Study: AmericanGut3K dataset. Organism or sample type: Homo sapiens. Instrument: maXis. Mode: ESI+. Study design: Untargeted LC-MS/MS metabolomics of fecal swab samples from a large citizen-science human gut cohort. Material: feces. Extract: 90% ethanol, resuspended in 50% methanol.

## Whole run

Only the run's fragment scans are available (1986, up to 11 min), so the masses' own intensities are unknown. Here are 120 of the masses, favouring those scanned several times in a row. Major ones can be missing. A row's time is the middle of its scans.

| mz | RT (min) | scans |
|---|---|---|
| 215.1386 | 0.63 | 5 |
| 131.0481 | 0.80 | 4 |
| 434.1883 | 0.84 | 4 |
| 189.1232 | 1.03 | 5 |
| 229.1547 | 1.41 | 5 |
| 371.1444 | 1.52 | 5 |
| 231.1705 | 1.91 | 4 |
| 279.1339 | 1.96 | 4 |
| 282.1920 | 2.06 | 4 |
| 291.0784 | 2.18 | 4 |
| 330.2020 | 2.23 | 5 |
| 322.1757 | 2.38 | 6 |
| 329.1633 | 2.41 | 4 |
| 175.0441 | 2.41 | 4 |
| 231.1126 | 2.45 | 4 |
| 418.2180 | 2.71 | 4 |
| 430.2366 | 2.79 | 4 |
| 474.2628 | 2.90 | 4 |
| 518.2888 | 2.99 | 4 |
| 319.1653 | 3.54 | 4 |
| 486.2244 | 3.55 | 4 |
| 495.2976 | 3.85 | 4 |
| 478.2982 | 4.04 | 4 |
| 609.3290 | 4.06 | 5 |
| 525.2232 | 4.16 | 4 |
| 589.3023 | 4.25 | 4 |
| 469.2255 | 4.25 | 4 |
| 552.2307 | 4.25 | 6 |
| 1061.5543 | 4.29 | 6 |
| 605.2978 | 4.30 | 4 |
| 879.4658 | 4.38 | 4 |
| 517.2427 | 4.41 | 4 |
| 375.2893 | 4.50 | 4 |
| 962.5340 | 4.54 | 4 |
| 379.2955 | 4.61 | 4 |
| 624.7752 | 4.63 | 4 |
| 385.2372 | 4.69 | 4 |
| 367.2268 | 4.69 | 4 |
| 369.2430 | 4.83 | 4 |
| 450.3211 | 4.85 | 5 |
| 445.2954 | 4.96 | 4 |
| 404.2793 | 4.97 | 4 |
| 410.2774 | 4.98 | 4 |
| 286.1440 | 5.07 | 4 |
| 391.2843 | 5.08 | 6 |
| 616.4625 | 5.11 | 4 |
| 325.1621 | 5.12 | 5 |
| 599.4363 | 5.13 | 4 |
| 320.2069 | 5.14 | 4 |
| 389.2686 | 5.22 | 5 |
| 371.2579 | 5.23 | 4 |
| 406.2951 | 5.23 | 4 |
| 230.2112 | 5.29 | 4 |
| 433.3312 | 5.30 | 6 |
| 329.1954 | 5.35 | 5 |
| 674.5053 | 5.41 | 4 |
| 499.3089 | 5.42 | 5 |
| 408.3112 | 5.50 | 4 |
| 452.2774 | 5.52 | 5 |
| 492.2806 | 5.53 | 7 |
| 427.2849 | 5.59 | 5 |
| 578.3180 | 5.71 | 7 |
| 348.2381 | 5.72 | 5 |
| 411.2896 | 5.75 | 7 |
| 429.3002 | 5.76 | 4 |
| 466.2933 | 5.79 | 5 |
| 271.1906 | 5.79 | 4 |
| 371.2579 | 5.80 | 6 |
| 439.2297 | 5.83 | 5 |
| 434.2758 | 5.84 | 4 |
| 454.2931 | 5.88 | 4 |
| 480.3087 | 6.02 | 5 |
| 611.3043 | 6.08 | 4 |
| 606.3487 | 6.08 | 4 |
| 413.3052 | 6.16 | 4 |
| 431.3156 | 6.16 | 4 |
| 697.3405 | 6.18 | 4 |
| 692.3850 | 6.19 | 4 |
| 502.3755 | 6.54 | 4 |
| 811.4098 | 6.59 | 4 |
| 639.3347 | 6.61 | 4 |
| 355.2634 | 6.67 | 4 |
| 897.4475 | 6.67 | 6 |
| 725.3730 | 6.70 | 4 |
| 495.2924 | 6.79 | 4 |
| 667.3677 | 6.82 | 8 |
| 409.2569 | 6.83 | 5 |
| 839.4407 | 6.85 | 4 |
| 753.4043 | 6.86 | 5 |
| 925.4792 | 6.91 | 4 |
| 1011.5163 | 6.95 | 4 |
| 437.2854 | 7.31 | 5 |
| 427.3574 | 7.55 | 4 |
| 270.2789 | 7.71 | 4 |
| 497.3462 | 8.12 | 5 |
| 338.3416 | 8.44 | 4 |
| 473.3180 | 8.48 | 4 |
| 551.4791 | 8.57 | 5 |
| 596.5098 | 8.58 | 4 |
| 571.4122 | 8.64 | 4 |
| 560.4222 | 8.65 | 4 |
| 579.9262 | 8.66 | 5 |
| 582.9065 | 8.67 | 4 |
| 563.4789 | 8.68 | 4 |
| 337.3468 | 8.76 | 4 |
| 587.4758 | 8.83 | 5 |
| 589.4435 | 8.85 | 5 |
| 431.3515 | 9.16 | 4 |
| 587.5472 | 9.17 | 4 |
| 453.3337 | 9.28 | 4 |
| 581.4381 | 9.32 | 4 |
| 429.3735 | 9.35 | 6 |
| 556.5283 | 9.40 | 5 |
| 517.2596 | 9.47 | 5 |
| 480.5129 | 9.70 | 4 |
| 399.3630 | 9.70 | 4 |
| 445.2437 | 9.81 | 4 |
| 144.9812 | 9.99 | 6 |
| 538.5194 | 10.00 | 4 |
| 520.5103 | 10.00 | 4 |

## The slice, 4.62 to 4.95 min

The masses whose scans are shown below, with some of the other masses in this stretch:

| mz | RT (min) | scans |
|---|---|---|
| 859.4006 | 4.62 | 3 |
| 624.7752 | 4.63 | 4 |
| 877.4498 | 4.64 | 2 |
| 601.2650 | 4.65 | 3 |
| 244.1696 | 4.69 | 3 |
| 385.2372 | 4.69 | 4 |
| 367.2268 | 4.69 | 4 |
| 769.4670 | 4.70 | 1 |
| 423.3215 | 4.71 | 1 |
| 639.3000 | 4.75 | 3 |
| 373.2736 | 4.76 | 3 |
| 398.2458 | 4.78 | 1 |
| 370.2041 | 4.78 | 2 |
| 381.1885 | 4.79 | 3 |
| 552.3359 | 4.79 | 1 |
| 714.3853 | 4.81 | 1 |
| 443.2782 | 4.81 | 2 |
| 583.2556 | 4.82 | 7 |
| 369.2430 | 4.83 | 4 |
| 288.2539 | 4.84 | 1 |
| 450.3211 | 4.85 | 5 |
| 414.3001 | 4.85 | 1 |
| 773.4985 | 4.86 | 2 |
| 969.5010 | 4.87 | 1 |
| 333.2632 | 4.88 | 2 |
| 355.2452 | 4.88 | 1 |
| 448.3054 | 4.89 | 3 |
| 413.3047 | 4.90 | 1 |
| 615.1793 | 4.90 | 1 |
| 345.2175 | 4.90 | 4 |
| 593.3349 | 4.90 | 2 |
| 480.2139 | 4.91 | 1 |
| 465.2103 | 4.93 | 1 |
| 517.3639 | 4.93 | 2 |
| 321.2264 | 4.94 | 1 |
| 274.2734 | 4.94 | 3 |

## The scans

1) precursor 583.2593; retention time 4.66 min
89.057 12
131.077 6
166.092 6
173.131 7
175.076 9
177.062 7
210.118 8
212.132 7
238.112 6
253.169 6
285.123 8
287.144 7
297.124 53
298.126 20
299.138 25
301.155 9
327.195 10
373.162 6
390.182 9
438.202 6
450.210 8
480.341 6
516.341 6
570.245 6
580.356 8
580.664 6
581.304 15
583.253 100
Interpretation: Tentative composition C33H35N4O6+. This scan alone may not settle the call. (p = 0.80).
Assigned peaks: m/z 173.131 C13H17+ | m/z 175.076 C11H11O2+ | m/z 177.062 C4H9N4O4+ | m/z 253.169 C17H21N2+ | m/z 285.123 C16H17N2O3+ | m/z 287.144 C21H19O+ | m/z 297.124 C17H17N2O3+ | m/z 299.138 C17H19N2O3+ | m/z 301.155 C17H21N2O3+ | m/z 327.195 C21H27O3+ | m/z 438.202 C24H28N3O5+ (C9H7NO lost) | m/z 570.245 C32H34N4O6+• | m/z 583.253 C33H35N4O6+ precursor

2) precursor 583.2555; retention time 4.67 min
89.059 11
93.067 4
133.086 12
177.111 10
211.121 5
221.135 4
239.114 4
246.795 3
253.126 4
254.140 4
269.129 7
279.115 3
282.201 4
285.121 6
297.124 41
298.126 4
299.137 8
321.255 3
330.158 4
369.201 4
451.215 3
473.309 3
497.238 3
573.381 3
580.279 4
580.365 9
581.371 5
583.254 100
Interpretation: Ion C33H35N4O6+, likely [M+H]+ of C33H34N4O6; structure open. (p = 0.79).
Assigned peaks: m/z 211.121 C14H15N2+ | m/z 239.114 C10H15N4O3+ | m/z 269.129 C16H17N2O2+ | m/z 279.115 C22H15+ | m/z 285.121 C16H17N2O3+ | m/z 297.124 C17H17N2O3+ | m/z 299.137 C17H19N2O3+ | m/z 330.158 C21H20N3O+ | m/z 583.254 C33H35N4O6+ precursor

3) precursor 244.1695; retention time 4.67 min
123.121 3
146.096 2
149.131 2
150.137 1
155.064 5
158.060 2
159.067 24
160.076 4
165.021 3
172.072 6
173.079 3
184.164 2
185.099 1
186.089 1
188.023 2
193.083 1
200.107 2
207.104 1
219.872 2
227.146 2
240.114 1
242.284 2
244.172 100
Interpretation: Candidate ion formulas, none certain: C16H22NO+, score 0.56. The first would be C16H21NO as [M+H]+. Under C16H22NO+: assigned ions: 200.107 C13H14NO+, 160.076 C10H10NO+, 158.060 C10H8NO+, 146.096 C10H12N+.

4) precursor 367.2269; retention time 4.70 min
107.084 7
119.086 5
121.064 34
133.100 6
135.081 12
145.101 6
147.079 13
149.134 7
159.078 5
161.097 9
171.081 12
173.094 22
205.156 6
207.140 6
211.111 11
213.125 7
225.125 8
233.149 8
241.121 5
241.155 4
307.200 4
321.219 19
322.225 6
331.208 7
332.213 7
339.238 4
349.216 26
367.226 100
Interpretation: Ion formula C24H31O3+; adduct and structure open. This scan alone may not settle the call.

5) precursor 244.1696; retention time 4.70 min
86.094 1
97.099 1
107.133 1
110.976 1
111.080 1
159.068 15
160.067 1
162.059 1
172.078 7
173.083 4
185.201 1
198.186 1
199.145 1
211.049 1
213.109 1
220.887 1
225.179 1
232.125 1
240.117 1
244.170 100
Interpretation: Tentatively HHQ, CCCCCCCc1cc(=O)c2ccccc2[nH]1 (C16H21NO, [M+H]+). This scan alone may not settle the call. (p = 0.67).
Assigned peaks: m/z 111.080 C7H11O+ (C9H11N lost) | m/z 159.068 C10H9NO+• | m/z 173.083 C11H11NO+• | m/z 244.170 C16H22NO+ precursor
Candidates for C16H21NO [M+H]+, with the chance of each: HHQ, CCCCCCCc1cc(=O)c2ccccc2[nH]1, p=0.67 | 2-(5-methylhexyl)-1H-quinolin-4-one, CC(C)CCCCc1cc(=O)c2ccccc2[nH]1, p=0.13 | none of these, p=0.20

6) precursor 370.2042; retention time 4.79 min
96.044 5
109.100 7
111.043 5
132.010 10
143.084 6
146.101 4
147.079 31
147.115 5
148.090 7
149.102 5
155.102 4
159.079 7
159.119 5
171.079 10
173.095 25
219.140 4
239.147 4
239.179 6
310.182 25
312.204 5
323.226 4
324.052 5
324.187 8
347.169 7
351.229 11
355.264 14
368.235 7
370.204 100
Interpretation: Tentative composition C19H32NO4S+. This scan alone may not settle the call.

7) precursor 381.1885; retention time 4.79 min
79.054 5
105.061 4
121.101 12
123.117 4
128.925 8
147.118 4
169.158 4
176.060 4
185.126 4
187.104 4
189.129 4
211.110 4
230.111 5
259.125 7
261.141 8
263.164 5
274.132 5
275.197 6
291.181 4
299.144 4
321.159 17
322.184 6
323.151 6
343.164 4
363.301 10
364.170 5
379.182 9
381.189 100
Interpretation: Tentative composition C18H30NaO7+. This scan alone may not settle the call.

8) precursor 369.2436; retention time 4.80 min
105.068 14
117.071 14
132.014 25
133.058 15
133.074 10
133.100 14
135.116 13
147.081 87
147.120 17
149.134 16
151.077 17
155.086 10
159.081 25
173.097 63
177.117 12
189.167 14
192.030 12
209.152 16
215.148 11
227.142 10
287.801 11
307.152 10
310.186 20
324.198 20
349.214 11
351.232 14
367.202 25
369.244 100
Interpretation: Tentative composition C24H33O3+.

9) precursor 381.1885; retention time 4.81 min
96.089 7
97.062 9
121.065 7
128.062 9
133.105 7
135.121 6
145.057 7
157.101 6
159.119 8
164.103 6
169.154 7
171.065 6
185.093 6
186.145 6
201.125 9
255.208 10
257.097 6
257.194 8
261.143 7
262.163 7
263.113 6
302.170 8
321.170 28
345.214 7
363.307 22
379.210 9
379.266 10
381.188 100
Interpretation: Tentative composition C18H30NaO7+.

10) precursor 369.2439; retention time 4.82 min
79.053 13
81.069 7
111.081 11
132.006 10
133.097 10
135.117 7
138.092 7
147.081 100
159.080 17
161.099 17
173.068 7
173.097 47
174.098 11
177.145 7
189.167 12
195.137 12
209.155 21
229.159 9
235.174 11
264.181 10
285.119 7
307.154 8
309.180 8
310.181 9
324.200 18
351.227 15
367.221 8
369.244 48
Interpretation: Ion formula C24H33O3+; adduct and structure open. This scan alone may not settle the call.

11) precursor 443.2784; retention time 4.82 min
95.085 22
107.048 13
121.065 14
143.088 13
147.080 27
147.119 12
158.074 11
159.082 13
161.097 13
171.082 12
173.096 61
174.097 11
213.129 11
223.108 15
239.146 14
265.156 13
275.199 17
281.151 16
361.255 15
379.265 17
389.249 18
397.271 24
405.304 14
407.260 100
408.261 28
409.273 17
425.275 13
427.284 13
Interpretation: Ion formula C27H39O5+; adduct and structure open.

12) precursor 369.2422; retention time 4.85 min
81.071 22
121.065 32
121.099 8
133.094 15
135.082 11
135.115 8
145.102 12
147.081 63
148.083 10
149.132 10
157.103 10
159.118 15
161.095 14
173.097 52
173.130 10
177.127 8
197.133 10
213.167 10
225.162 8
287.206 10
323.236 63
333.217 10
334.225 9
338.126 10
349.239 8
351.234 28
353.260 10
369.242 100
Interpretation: Ion formula C24H33O3+; adduct and structure open. (p = 0.95).
Assigned peaks: m/z 121.065 C8H9O+ | m/z 145.102 C11H13+ | m/z 147.081 C10H11O+ | m/z 149.132 C11H17+ | m/z 161.095 C11H13O+ | m/z 173.097 C12H13O+ (C12H20O2 lost) | m/z 177.127 C12H17O+ (C12H16O2 lost) | m/z 197.133 C15H17+ (C9H16O3 lost) | m/z 225.162 C17H21+ (C7H12O3 lost) | m/z 323.236 C23H31O+ (CH2O2 lost) | m/z 369.242 C24H33O3+ precursor

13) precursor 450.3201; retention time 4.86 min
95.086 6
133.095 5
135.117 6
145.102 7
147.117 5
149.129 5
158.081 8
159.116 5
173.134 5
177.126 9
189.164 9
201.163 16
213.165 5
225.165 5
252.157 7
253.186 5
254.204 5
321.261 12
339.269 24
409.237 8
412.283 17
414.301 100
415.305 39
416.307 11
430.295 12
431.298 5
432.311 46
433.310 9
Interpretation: Formula C26H43NO5, ion [M+H]+. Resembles Glycoursodeoxycholic acid (CC(CCC(=O)NCC(=O)O)C1CCC2C3C(O)CC4CC(O)CCC4(C)C3CCC12C) but not peak for peak; possibly an isomer.
Assigned peaks: m/z 135.117 C10H15+ | m/z 147.117 C11H15+ | m/z 158.081 C7H12NO3+ | m/z 177.126 C12H17O+ | m/z 189.164 C14H21+ | m/z 201.163 C15H21+ | m/z 321.261 C17H37O5+ (C9H7N lost) | m/z 339.269 C24H35O+ | m/z 414.301 C26H40NO3+ (2 H2O lost) | m/z 432.311 C26H42NO4+ (H2O lost)

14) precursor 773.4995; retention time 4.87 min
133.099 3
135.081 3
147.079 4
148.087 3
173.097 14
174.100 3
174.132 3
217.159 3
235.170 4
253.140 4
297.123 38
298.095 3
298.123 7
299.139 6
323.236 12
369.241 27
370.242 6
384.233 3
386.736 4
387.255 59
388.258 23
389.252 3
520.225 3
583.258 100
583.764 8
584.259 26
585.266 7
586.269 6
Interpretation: Ion formula C48H69O8+; adduct and structure open. Some main peaks are unassigned, so the spectrum may be mixed.

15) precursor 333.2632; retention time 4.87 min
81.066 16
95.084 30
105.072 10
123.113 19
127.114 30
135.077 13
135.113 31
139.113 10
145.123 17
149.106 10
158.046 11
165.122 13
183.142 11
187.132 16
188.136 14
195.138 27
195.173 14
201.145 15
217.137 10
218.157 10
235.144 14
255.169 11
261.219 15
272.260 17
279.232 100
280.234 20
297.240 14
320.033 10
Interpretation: Ion C18H37O5+, likely [M+H]+ of C18H36O5; structure open. Some main peaks are unassigned, so the spectrum may be mixed.

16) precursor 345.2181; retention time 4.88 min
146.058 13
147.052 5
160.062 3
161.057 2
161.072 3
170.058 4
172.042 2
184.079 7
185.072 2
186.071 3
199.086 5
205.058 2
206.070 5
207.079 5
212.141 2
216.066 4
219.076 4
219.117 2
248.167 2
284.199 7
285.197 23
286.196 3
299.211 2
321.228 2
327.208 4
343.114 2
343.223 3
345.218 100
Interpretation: Tentative composition C20H29N2O3+. This scan alone may not settle the call.

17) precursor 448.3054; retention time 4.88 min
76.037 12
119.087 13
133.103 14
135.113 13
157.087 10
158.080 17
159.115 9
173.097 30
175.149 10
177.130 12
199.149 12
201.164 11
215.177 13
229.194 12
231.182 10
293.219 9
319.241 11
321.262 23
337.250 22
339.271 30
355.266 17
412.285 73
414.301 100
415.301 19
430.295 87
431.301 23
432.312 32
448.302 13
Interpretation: Ion formula C26H42NO5+; adduct and structure open.

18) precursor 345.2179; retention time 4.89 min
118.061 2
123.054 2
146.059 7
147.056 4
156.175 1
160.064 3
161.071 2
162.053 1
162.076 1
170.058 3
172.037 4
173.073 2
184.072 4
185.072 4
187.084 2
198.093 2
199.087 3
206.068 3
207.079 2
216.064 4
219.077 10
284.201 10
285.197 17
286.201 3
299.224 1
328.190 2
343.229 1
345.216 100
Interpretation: Ion C20H29N2O3+, likely [M+H]+ of C20H28N2O3; structure open. (p = 0.82).
Assigned peaks: m/z 146.059 C9H8NO+ (C11H21NO2 lost) | m/z 147.056 C8H7N2O+ (C12H22O2 lost) | m/z 156.175 C10H22N+ (C10H7NO3 lost) | m/z 161.071 C9H9N2O+ (C11H20O2 lost) | m/z 199.087 C12H11N2O+ (C8H18O2 lost) | m/z 206.068 C10H10N2O3+• | m/z 219.077 C11H11N2O3+ (C9H18 lost) | m/z 284.201 C19H26NO+ (CH3NO2 lost) | m/z 285.197 C18H25N2O+ (C2H4O2 lost) | m/z 328.190 C20H26NO3+ (NH3 lost) | m/z 345.216 C20H29N2O3+ precursor

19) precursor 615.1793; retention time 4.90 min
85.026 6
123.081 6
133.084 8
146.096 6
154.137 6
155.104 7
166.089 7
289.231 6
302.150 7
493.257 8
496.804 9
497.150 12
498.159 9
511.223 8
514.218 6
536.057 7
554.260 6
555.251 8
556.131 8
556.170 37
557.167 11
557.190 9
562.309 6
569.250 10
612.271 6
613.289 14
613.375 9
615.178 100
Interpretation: Low-mass fragments fit 146.096 C10H12N+, 123.081 C8H11O+.

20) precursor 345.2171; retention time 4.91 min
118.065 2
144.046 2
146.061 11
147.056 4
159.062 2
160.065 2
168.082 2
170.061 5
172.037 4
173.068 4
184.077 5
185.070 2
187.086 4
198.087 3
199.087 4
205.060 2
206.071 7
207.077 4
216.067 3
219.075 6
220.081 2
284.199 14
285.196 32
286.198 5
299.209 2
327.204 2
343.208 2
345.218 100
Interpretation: Ion C20H29N2O3+, likely [M+H]+ of C20H28N2O3; structure open. (p = 0.83).
Assigned peaks: m/z 118.065 C8H8N+ | m/z 146.061 C9H8NO+ (C11H21NO2 lost) | m/z 170.061 C11H8NO+ (C9H21NO2 lost) | m/z 185.070 C11H9N2O+ (C9H20O2 lost) | m/z 187.086 C11H11N2O+ (C9H18O2 lost) | m/z 199.087 C12H11N2O+ (C8H18O2 lost) | m/z 205.060 C10H9N2O3+ (C10H20 lost) | m/z 207.077 C10H11N2O3+ (C10H18 lost) | m/z 219.075 C11H11N2O3+ (C9H18 lost) | m/z 284.199 C19H26NO+ (CH3NO2 lost) | m/z 285.196 C18H25N2O+ (C2H4O2 lost) | m/z 327.204 C20H27N2O2+ (H2O lost) | m/z 345.218 C20H29N2O3+ precursor

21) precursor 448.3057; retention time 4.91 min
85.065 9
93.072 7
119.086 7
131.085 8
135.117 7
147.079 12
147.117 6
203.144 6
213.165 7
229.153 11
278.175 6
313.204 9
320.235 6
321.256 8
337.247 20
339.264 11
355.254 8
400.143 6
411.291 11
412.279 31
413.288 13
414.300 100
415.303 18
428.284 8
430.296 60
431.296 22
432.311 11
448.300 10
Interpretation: Ion formula C26H42NO5+; adduct and structure open.

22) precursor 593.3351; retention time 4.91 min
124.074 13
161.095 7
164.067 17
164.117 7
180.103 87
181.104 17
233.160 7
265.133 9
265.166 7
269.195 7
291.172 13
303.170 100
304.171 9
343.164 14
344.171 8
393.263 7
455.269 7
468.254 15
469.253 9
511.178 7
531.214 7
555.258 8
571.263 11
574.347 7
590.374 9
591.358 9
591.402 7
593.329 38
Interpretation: Ion C33H45N4O6+, likely [M+H]+ of C33H44N4O6; structure open. (p = 0.89).
Assigned peaks: m/z 124.074 C5H8N4+• | m/z 164.117 C9H14N3+ | m/z 180.103 C10H14NO2+ | m/z 233.160 C9H21N4O3+ | m/z 265.133 C17H17N2O+ | m/z 265.166 C13H21N4O2+ | m/z 269.195 C13H25N4O2+ | m/z 303.170 C17H23N2O3+ | m/z 343.164 C19H23N2O4+ | m/z 455.269 C30H35N2O2+ (C3H10N2O4 lost) | m/z 468.254 C31H34NO3+ | m/z 593.329 C33H45N4O6+ precursor
Candidates for C33H44N4O6 [M+H]+, with the chance of each: Urobilinogen, CCC1=C(C)C(Cc2[nH]c(Cc3[nH]c(CC4NC(=O)C(C)=C4CC)c(C)c3CCC(=O)O)c(CCC(=O)O)c2C)NC1=O, p=0.47 | CCC1=C(C)C(Cc2[nH]c(Cc3[nH]c(CC4NC(=O)C(CC)=C4C)c(C)c3CCC(=O)O)c(CCC(=O)O)c2C)NC1=O, p=0.06 | C=CC1=C(O)NC(Cc2[nH]c(Cc3[nH]c(C=C4NC(=O)C(C)C4CC)c(C)c3CCC(=O)O)c(CCC(=O)O)c2C)C1C, p=0.03 | CCC1=C(C)C(Cc2[nH]c(Cc3[nH]c(C=C4NC(=O)C(C)C4CC)c(C)c3CCC(=O)O)c(CCC(=O)O)c2C)NC1=O, p=0.03 | none of these, p=0.41

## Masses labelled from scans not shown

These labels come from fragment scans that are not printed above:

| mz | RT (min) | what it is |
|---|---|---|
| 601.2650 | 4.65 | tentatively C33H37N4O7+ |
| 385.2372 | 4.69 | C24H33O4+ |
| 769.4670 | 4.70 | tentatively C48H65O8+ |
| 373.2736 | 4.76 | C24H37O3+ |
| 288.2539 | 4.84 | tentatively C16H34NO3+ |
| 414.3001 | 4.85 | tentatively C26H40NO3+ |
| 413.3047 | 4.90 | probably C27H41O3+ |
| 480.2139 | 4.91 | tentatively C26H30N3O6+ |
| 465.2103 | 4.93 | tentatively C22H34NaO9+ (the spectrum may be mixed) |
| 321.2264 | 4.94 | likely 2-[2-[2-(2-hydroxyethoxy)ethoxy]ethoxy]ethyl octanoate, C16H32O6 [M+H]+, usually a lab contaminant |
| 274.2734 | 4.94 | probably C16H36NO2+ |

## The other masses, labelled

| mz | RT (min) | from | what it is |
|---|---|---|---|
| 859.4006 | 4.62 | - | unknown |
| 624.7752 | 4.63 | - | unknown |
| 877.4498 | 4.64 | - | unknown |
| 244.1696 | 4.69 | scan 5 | tentatively HHQ, C16H21NO [M+H]+ |
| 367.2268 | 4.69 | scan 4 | probably C24H31O3+ |
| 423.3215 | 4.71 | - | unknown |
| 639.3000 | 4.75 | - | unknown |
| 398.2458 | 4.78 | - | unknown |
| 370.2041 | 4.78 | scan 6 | tentatively C19H32NO4S+ |
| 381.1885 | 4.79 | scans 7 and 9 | tentatively C18H30NaO7+ |
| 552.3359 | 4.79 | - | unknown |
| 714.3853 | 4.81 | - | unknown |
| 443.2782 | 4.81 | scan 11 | probably C27H39O5+ |
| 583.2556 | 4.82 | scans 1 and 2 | probably C33H34N4O6 [M+H]+ |
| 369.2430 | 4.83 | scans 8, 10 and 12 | tentatively C24H33O3+ |
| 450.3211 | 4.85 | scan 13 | tentatively Glycoursodeoxycholic acid or an isomer, C26H43NO5 [M+H]+ |
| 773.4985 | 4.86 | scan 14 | probably C48H69O8+ (the spectrum may be mixed) |
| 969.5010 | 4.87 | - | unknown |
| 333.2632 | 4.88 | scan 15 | probably C18H36O5 [M+H]+ (the spectrum may be mixed) |
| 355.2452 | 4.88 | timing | probably [M+Na]+ of the molecule that gives 333.2632 (C18H36O5) |
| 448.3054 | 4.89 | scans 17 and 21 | probably C26H42NO5+ |
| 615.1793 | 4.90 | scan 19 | unknown |
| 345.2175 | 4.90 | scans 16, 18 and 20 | probably C20H28N2O3 [M+H]+ |
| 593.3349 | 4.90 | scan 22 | probably C33H44N4O6 [M+H]+ |
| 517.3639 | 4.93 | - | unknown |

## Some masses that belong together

- At 4.88 min, 2 masses probably come from one molecule, C18H36O5: 333.2632 [M+H]+ and 355.2452 [M+Na]+.